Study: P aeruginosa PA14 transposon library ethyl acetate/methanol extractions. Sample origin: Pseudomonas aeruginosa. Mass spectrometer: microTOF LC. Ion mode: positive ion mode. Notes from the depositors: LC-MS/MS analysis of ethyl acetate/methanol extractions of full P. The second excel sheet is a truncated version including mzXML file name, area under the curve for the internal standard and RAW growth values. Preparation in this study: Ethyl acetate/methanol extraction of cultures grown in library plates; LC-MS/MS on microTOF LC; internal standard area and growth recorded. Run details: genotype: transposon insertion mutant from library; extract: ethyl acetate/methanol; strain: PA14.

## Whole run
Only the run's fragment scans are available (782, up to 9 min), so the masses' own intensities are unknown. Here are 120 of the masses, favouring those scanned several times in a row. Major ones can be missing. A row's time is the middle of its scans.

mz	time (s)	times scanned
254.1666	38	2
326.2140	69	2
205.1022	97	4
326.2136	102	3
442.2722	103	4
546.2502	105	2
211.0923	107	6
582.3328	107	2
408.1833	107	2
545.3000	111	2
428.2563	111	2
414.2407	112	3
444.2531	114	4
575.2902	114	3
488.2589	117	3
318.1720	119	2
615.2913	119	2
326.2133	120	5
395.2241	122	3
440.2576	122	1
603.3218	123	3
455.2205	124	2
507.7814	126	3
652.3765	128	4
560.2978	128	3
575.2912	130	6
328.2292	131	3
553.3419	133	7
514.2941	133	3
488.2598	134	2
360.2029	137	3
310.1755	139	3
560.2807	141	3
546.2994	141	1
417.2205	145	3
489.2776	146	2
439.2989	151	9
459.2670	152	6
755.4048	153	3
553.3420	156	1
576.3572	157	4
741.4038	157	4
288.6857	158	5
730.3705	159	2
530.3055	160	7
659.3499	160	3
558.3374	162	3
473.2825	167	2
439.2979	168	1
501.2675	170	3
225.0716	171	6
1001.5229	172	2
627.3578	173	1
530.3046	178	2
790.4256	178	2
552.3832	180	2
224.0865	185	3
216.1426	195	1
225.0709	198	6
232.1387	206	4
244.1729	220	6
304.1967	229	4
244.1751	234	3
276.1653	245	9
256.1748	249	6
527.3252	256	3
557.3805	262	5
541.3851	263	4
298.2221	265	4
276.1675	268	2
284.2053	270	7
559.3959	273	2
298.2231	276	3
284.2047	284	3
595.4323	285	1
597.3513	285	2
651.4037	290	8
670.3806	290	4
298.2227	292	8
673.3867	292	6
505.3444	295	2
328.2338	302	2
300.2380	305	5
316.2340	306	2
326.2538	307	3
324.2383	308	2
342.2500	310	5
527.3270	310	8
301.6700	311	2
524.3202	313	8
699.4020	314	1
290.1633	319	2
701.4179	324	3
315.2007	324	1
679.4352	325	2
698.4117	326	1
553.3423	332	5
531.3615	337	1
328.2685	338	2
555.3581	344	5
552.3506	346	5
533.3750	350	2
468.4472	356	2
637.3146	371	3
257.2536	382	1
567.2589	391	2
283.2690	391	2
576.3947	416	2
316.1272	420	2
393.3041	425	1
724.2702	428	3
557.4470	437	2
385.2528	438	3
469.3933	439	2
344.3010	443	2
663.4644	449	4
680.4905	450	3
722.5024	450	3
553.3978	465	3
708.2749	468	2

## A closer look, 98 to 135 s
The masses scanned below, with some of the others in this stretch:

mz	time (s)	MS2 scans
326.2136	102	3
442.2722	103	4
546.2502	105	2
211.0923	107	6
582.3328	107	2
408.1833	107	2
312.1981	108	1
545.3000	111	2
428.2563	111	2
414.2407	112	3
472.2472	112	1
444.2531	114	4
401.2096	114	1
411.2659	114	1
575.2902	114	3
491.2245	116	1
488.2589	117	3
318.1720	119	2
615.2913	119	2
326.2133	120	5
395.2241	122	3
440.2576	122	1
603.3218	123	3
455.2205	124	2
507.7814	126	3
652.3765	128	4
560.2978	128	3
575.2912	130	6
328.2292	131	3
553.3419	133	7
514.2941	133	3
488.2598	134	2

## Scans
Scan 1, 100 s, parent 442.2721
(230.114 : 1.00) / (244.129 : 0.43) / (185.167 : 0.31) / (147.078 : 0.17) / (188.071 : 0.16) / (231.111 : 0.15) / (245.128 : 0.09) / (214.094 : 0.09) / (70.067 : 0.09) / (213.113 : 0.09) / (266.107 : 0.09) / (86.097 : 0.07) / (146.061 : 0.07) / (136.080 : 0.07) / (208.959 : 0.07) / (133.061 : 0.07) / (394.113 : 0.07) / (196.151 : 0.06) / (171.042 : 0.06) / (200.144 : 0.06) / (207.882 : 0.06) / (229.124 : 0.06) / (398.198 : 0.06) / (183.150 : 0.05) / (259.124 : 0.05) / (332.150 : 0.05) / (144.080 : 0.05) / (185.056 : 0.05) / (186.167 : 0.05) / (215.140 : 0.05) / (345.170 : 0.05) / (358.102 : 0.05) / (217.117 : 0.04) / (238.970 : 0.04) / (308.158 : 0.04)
Ion formula probably C20H36N5O6+. A better scan would help confirm this. Estimated probability 0.63.
Peak formulas, by exact mass: 86.097 = C5H12N+; 133.061 = C4H9N2O3+; 144.080 = C10H10N+; 146.061 = C9H8NO+; 147.078 = C5H11N2O3+; 183.150 = C10H19N2O+; 185.056 = C7H9N2O4+; 188.071 = C11H10NO2+; 200.144 = C14H18N+; 214.094 = C7H12N5O3+; 215.140 = C10H19N2O3+; 217.117 = C9H17N2O4+; 229.124 = C15H17O2+; 230.114 = C9H16N3O4+; 244.129 = C10H18N3O4+; 266.107 = C7H16N5O6+

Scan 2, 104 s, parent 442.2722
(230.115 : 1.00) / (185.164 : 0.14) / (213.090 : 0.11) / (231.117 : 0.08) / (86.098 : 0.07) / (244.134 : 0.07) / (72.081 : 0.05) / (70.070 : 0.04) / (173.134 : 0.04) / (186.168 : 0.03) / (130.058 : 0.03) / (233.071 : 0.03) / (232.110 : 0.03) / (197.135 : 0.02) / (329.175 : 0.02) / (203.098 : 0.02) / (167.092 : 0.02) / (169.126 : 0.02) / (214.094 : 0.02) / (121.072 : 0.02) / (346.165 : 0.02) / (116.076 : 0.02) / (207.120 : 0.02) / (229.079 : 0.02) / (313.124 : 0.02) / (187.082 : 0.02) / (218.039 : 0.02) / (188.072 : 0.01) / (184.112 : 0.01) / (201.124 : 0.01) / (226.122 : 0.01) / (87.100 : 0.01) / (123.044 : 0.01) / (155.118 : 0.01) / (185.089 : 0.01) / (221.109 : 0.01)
Ion C20H36N5O6+, likely [M+H]+ of C20H35N5O6; structure open. Estimated probability 0.82.
Chance of each structure for C20H35N5O6 [M+H]+: CCC(C)C(N)C(=O)NC(C(=O)N1CCCC1C(=O)NC(CC(N)=O)C(=O)O)C(C)C (in silico) (0.06); CC(C)CC(N)C(=O)NC(C(=O)N1CCCC1C(=O)NC(CC(N)=O)C(=O)O)C(C)C (in silico) (0.04); none of these (0.90)
Peak formulas, by exact mass: 72.081 = C4H10N+; 86.098 = C5H12N+; 185.164 = C10H21N2O+

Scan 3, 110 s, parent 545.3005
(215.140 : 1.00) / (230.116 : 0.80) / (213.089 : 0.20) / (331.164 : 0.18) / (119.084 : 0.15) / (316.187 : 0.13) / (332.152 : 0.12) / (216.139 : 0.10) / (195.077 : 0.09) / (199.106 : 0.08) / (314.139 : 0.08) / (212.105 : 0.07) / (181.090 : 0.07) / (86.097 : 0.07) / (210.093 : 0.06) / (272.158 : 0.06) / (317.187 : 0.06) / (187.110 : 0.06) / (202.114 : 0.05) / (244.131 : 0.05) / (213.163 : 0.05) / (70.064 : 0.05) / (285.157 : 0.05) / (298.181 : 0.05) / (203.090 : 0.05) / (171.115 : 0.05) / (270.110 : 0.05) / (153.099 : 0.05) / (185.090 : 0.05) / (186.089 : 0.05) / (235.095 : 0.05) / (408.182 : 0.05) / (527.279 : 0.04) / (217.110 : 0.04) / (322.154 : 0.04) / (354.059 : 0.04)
Ion C23H41N6O9+, likely [M+H]+ of C23H40N6O9; structure open. A better scan would help confirm this. Estimated probability 0.84.
Chance of each structure for C23H40N6O9 [M+H]+: CC(C)C(NC(=O)C1CCCN1C(=O)C(NC(=O)C(CCC(N)=O)NC(=O)C(N)C(C)O)C(C)O)C(=O)O (in silico) (0.09); CCC(C)C(N)C(=O)NC(C(=O)NC(C(=O)NC(CC(N)=O)C(=O)N1CCCC1C(=O)O)C(C)O)C(C)O (0.07); none of these (0.84)
Peak formulas, by exact mass: 70.064 = C4H8N+; 86.097 = C5H12N+; 119.084 = C9H11+; 171.115 = C8H15N2O2+; 195.077 = C9H11N2O3+; 210.093 = C14H12NO+; 213.163 = C16H21+; 215.140 = C10H19N2O3+; 216.139 = C14H18NO+; 298.181 = C19H24NO2+; 317.187 = C18H25N2O3+; 322.154 = C14H20N5O4+; 331.164 = C13H23N4O6+; 527.279 = C23H39N6O8+ loss of H2O

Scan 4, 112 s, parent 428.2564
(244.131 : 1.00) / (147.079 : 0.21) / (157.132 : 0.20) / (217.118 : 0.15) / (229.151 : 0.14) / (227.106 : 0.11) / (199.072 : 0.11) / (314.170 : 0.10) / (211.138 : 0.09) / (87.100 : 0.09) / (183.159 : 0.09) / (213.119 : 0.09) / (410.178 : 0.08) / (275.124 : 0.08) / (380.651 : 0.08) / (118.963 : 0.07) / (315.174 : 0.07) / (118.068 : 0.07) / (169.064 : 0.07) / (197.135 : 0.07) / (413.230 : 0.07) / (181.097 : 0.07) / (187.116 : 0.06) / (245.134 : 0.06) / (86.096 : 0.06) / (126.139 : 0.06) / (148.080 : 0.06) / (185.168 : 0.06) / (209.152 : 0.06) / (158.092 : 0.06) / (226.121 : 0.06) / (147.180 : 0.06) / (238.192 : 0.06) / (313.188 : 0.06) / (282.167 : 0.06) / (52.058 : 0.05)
Ion C19H34N5O6+, likely [M+H]+ of C19H33N5O6; structure open. A better scan would help confirm this. Estimated probability 0.81.
Chance of each structure for C19H33N5O6 [M+H]+: CCC(C)C(NC(=O)C(C)N)C(=O)N1CCCC1C(=O)NC(CCC(N)=O)C(=O)O (in silico) (0.11); CC(C)CC(NC(=O)C(C)N)C(=O)N1CCCC1C(=O)NC(CCC(N)=O)C(=O)O (in silico) (0.07); none of these (0.82)
Peak formulas, by exact mass: 86.096 = C5H12N+; 158.092 = C6H12N3O2+; 169.064 = C12H9O+; 181.097 = C9H13N2O2+; 183.159 = C9H19N4+; 199.072 = C8H11N2O4+; 211.138 = C6H19N4O4+; 213.119 = C5H17N4O5+; 217.118 = C9H17N2O4+; 226.121 = C15H16NO+; 227.106 = C15H15O2+; 238.192 = C13H24N3O+; 244.131 = C10H18N3O4+; 275.124 = C11H19N2O6+; 313.188 = C14H25N4O4+; 314.170 = C14H24N3O5+

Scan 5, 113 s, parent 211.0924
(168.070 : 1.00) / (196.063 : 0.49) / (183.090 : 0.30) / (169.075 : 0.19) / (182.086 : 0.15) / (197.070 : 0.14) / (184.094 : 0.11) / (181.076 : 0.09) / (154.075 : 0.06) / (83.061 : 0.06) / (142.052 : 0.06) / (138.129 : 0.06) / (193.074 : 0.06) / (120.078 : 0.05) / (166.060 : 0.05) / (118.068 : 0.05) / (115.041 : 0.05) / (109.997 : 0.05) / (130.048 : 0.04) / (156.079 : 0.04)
Ion formula probably C10H15N2OS+. Another ion of the same compound would help confirm this.

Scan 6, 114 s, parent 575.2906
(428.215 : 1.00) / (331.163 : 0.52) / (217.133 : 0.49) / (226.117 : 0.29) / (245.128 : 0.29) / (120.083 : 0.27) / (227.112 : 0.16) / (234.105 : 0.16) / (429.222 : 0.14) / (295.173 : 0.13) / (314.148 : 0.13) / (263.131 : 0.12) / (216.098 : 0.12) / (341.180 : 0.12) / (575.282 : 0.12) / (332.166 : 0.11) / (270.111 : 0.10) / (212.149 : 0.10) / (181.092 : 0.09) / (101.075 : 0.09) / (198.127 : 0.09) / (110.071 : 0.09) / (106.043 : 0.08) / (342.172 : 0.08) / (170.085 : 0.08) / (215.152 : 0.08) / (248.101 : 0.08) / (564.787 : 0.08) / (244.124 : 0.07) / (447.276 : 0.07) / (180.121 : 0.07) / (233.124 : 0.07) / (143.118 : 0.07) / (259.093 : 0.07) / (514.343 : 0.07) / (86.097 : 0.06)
[M+H]+ of C27H38N6O8; a weak lead is NC(=O)CCC(NC(=O)C1CCCN1C(=O)C1CCCN1C(=O)C(N)Cc1ccccc1)C(=O)NC(CO)C(=O)O or something close to it. A better scan would help confirm this. Estimated probability 0.59.
Peak formulas, by exact mass: 86.097 = C5H12N+; 110.071 = C5H8N3+; 143.118 = C7H15N2O+; 181.092 = C4H13N4O4+; 198.127 = C14H16N+; 212.149 = C9H18N5O+; 216.098 = C8H14N3O4+; 217.133 = C13H17N2O+; 226.117 = C10H16N3O3+; 233.124 = C8H17N4O4+; 234.105 = C15H12N3+; 244.124 = C5H18N5O6+; 245.128 = C14H17N2O2+; 263.131 = C16H15N4+; 342.172 = C20H24NO4+; 575.282 = precursor

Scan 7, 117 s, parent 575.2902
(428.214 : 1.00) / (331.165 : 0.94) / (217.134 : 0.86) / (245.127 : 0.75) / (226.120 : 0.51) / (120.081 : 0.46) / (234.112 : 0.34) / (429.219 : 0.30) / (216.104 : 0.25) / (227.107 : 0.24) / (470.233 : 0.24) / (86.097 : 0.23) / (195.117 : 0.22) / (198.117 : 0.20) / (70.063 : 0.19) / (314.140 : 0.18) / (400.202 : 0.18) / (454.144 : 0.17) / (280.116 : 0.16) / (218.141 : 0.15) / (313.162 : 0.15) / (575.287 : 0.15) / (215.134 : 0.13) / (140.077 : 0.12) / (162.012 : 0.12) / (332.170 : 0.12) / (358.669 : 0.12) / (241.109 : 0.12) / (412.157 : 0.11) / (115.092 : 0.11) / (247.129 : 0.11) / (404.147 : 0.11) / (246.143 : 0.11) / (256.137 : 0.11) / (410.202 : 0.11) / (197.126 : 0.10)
[M+H]+ of C27H38N6O8; a weak lead is NC(=O)CCC(NC(=O)C1CCCN1C(=O)C1CCCN1C(=O)C(N)Cc1ccccc1)C(=O)NC(CO)C(=O)O or something close to it. A better scan would help confirm this. Estimated probability 0.55.
Peak formulas, by exact mass: 86.097 = C5H12N+; 120.081 = C8H10N+; 195.117 = C15H15+; 197.126 = C5H17N4O4+; 216.104 = C13H14NO2+; 217.134 = C13H17N2O+; 234.112 = C13H16NO3+; 246.143 = C10H20N3O4+; 256.137 = C9H22NO7+; 470.233 = C25H32N3O6+; 575.287 = precursor

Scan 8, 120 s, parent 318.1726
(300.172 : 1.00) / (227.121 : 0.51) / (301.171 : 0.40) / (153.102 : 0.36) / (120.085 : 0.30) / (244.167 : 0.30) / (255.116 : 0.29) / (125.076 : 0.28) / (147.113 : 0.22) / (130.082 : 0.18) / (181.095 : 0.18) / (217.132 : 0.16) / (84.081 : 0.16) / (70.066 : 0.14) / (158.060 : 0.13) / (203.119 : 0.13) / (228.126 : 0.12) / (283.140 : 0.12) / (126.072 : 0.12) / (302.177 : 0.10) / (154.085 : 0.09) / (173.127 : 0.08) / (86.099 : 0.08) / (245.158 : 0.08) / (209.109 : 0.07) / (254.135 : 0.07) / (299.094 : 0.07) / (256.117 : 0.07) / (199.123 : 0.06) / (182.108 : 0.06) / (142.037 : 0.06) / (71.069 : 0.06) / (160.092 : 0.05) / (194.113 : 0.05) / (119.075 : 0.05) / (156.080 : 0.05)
Ion formula probably C18H24NO4+. A better scan would help confirm this. Much of the strong signal is not assigned to this ion.

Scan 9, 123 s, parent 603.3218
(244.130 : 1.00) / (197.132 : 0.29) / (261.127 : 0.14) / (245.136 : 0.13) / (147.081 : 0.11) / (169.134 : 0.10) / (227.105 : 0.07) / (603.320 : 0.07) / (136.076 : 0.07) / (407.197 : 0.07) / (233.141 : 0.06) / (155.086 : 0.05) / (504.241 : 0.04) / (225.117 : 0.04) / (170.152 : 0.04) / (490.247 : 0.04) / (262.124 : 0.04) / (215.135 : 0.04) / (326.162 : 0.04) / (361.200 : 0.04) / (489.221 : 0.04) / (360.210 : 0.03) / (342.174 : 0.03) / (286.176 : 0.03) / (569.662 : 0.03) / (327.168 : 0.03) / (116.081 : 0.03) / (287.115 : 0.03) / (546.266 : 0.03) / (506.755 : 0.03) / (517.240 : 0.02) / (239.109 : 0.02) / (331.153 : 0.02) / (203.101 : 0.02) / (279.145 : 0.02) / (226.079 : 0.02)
Likely CC(C)C(N)C(=O)N1CCCC1C(=O)NC(Cc1ccc(O)cc1)C(=O)N1CCCC1C(=O)NC(CCC(N)=O)C(=O)O or a close isomer (C29H42N6O8, [M+H]+). Estimated probability 0.74. Class: Polypeptides.
Peak formulas, by exact mass: 136.076 = C8H10NO+; 147.081 = C10H11O+; 155.086 = C12H11+; 169.134 = C9H17N2O+; 197.132 = C15H17+; 225.117 = C6H17N4O5+; 261.127 = C19H17O+; 504.241 = C24H34N5O7+ loss of C5H9NO; 603.320 = precursor

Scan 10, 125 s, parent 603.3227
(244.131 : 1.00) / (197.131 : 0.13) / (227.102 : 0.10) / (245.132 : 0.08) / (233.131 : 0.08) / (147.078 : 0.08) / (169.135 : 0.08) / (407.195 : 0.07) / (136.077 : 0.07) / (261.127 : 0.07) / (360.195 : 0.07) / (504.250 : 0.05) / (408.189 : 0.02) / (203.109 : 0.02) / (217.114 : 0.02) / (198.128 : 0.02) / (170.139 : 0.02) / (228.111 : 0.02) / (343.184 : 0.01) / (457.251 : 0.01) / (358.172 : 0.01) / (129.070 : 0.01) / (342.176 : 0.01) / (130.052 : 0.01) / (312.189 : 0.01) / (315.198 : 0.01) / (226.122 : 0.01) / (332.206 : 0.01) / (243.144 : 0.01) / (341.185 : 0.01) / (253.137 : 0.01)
Likely CC(C)C(N)C(=O)N1CCCC1C(=O)NC(Cc1ccc(O)cc1)C(=O)N1CCCC1C(=O)NC(CCC(N)=O)C(=O)O or a close isomer (C29H42N6O8, [M+H]+). Estimated probability 0.78. Class: Polypeptides.
Peak formulas, by exact mass: 136.077 = C8H10NO+; 147.078 = C5H11N2O3+; 169.135 = C9H17N2O+; 197.131 = C15H17+; 261.127 = C19H17O+; 504.250 = C24H34N5O7+ loss of C5H9NO

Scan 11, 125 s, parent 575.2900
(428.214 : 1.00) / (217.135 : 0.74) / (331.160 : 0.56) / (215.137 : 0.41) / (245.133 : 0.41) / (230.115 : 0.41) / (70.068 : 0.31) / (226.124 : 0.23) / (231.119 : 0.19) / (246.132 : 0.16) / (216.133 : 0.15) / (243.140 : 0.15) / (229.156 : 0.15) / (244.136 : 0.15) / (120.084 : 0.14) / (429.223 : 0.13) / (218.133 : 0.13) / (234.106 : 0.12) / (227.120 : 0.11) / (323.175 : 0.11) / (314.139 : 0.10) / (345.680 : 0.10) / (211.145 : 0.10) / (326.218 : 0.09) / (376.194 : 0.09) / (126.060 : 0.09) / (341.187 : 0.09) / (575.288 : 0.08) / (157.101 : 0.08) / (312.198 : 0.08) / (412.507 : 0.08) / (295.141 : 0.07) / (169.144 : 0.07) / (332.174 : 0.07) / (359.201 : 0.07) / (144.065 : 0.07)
[M+H]+ of C27H38N6O8; a weak lead is NC(=O)CCC(NC(=O)C1CCCN1C(=O)C1CCCN1C(=O)C(N)Cc1ccccc1)C(=O)NC(CO)C(=O)O or something close to it. Estimated probability 0.63. Class: Polypeptides. A better scan would help confirm this.
Peak formulas, by exact mass: 144.065 = C6H10NO3+; 157.101 = C12H13+; 169.144 = C8H17N4+; 211.145 = C11H19N2O2+; 216.133 = C9H18N3O3+; 217.135 = C13H17N2O+; 226.124 = C15H16NO+; 227.120 = C14H15N2O+; 234.106 = C8H16N3O5+; 244.136 = C15H18NO2+; 312.198 = C20H26NO2+; 575.288 = precursor

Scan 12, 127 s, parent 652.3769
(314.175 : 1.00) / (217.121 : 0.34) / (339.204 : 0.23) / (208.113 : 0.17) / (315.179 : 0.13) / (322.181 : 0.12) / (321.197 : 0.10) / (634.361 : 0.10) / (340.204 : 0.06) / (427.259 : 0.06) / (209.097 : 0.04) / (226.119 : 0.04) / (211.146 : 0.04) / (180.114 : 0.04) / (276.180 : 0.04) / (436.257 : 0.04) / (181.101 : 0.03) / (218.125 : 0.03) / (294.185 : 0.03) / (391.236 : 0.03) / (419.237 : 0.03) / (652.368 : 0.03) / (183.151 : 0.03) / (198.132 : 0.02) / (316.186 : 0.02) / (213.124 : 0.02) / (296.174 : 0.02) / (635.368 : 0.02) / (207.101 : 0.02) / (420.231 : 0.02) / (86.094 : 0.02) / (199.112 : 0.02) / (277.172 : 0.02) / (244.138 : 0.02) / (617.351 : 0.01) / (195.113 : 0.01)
Ion C30H50N7O9+, likely [M+H]+ of C30H49N7O9; structure open. Estimated probability 0.89. Class: Polypeptides.
Chance of each structure for C30H49N7O9 [M+H]+: CC(C)CC(NC(=O)C1CCCN1C(=O)C(N)CCC(N)=O)C(=O)N1CCCC1C(=O)N1CCCC1C(=O)NC(C(=O)O)C(C)O (in silico) (0.13); none of these (0.87)
Peak formulas, by exact mass: 226.119 = C10H16N3O3+; 321.197 = C21H25N2O+; 634.361 = C30H48N7O8+ loss of H2O; 652.368 = precursor

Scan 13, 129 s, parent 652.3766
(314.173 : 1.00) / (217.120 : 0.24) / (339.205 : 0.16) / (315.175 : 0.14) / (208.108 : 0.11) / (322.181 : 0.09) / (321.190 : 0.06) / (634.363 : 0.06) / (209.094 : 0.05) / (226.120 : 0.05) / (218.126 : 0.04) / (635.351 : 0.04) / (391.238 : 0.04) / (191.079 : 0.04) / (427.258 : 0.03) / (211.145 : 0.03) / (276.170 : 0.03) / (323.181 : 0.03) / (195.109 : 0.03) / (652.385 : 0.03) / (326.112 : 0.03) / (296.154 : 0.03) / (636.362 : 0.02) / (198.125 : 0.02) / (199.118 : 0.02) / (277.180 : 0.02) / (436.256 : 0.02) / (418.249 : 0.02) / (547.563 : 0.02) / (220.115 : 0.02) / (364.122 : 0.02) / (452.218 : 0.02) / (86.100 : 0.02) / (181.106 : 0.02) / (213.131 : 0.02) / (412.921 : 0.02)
Ion C30H50N7O9+, likely [M+H]+ of C30H49N7O9; structure open. Estimated probability 0.88. Class: Polypeptides.
Chance of each structure for C30H49N7O9 [M+H]+: CC(C)CC(NC(=O)C1CCCN1C(=O)C(N)CCC(N)=O)C(=O)N1CCCC1C(=O)N1CCCC1C(=O)NC(C(=O)O)C(C)O (in silico) (0.13); none of these (0.87)
Peak formulas, by exact mass: 208.108 = C10H14N3O2+; 634.363 = C30H48N7O8+ loss of H2O

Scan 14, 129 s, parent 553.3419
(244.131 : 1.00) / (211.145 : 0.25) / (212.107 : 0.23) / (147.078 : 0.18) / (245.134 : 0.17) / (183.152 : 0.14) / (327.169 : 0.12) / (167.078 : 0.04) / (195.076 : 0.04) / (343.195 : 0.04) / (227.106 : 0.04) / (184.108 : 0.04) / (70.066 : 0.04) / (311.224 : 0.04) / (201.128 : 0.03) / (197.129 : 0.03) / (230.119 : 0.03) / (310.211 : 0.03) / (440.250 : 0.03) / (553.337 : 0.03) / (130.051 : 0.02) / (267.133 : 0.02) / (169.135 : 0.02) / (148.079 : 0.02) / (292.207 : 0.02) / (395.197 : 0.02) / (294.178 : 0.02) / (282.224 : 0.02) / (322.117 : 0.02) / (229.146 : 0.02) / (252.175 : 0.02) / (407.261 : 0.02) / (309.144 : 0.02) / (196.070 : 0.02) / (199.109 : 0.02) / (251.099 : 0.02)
[M+H]+ of C26H44N6O7; a weak lead is CC(C)CC(N)C(=O)N1CCCC1C(=O)NC(C(=O)N1CCCC1C(=O)NC(CCC(N)=O)C(=O)O)C(C)C or something close to it. Estimated probability 0.51.
Peak formulas, by exact mass: 195.076 = C9H11N2O3+; 211.145 = C11H19N2O2+; 212.107 = C14H14NO+; 327.169 = C14H23N4O5+; 553.337 = precursor

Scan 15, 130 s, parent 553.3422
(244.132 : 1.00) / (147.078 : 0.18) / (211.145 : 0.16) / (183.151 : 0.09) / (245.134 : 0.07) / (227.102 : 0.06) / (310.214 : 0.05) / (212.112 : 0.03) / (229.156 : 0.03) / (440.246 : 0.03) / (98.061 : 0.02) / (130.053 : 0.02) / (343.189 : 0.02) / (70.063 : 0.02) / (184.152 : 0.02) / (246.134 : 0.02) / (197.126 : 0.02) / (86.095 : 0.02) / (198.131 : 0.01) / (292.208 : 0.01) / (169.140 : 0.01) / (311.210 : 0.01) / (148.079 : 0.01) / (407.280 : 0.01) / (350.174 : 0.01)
[M+H]+ of C26H44N6O7; a weak lead is CC(C)CC(N)C(=O)N1CCCC1C(=O)NC(C(=O)N1CCCC1C(=O)NC(CCC(N)=O)C(=O)O)C(C)C or something close to it. Estimated probability 0.51.
Peak formulas, by exact mass: 147.078 = C5H11N2O3+; 183.151 = C10H19N2O+; 211.145 = C11H19N2O2+

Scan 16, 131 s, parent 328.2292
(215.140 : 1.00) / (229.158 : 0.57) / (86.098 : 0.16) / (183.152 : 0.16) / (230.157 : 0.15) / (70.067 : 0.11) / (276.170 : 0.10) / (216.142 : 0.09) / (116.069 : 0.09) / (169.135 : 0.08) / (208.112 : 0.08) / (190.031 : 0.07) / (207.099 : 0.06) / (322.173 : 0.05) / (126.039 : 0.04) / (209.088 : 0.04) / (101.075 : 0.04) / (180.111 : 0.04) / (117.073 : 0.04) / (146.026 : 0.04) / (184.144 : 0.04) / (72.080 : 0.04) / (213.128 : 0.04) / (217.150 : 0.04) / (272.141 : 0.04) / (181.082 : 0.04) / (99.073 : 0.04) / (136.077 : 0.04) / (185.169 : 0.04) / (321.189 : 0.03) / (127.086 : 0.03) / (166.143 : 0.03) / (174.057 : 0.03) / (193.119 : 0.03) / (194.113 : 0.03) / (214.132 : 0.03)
Ion formula probably C21H30NO2+. This spectrum alone may not be enough to confirm it. Much of the strong signal is not assigned to this ion.

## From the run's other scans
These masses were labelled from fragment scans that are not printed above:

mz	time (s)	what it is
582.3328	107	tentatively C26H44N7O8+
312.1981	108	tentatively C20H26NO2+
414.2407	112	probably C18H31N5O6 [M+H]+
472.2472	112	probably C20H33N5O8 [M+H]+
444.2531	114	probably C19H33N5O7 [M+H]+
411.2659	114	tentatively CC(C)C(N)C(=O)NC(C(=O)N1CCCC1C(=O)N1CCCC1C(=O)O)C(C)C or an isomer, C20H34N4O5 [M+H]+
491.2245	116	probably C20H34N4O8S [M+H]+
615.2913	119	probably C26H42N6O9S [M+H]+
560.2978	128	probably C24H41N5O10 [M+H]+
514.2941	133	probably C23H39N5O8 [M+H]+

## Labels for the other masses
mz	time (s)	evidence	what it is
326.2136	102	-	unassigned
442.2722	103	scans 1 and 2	probably C20H35N5O6 [M+H]+
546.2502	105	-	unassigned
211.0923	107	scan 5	tentatively C10H15N2OS+
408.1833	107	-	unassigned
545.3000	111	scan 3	probably C23H40N6O9 [M+H]+
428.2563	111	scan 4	probably C19H33N5O6 [M+H]+
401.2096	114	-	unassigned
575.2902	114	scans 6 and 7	tentatively NC(=O)CCC(NC(=O)C1CCCN1C(=O)C1CCCN1C(=O)C(N)Cc1ccccc1)C(=O)NC(CO)C(=O)O or an isomer, C27H38N6O8 [M+H]+
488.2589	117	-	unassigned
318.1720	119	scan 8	tentatively C18H24NO4+ (the spectrum may be mixed)
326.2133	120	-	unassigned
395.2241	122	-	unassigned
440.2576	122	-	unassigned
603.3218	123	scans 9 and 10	likely CC(C)C(N)C(=O)N1CCCC1C(=O)NC(Cc1ccc(O)cc1)C(=O)N1CCCC1C(=O)NC(CCC(N)=O)C(=O)O or an isomer, C29H42N6O8 [M+H]+
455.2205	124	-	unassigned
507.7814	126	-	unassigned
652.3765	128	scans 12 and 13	probably C30H49N7O9 [M+H]+
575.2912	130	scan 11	tentatively NC(=O)CCC(NC(=O)C1CCCN1C(=O)C1CCCN1C(=O)C(N)Cc1ccccc1)C(=O)NC(CO)C(=O)O or an isomer, C27H38N6O8 [M+H]+
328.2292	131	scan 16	tentatively C21H30NO2+ (the spectrum may be mixed)
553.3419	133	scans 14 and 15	tentatively CC(C)CC(N)C(=O)N1CCCC1C(=O)NC(C(=O)N1CCCC1C(=O)NC(CCC(N)=O)C(=O)O)C(C)C or an isomer, C26H44N6O7 [M+H]+
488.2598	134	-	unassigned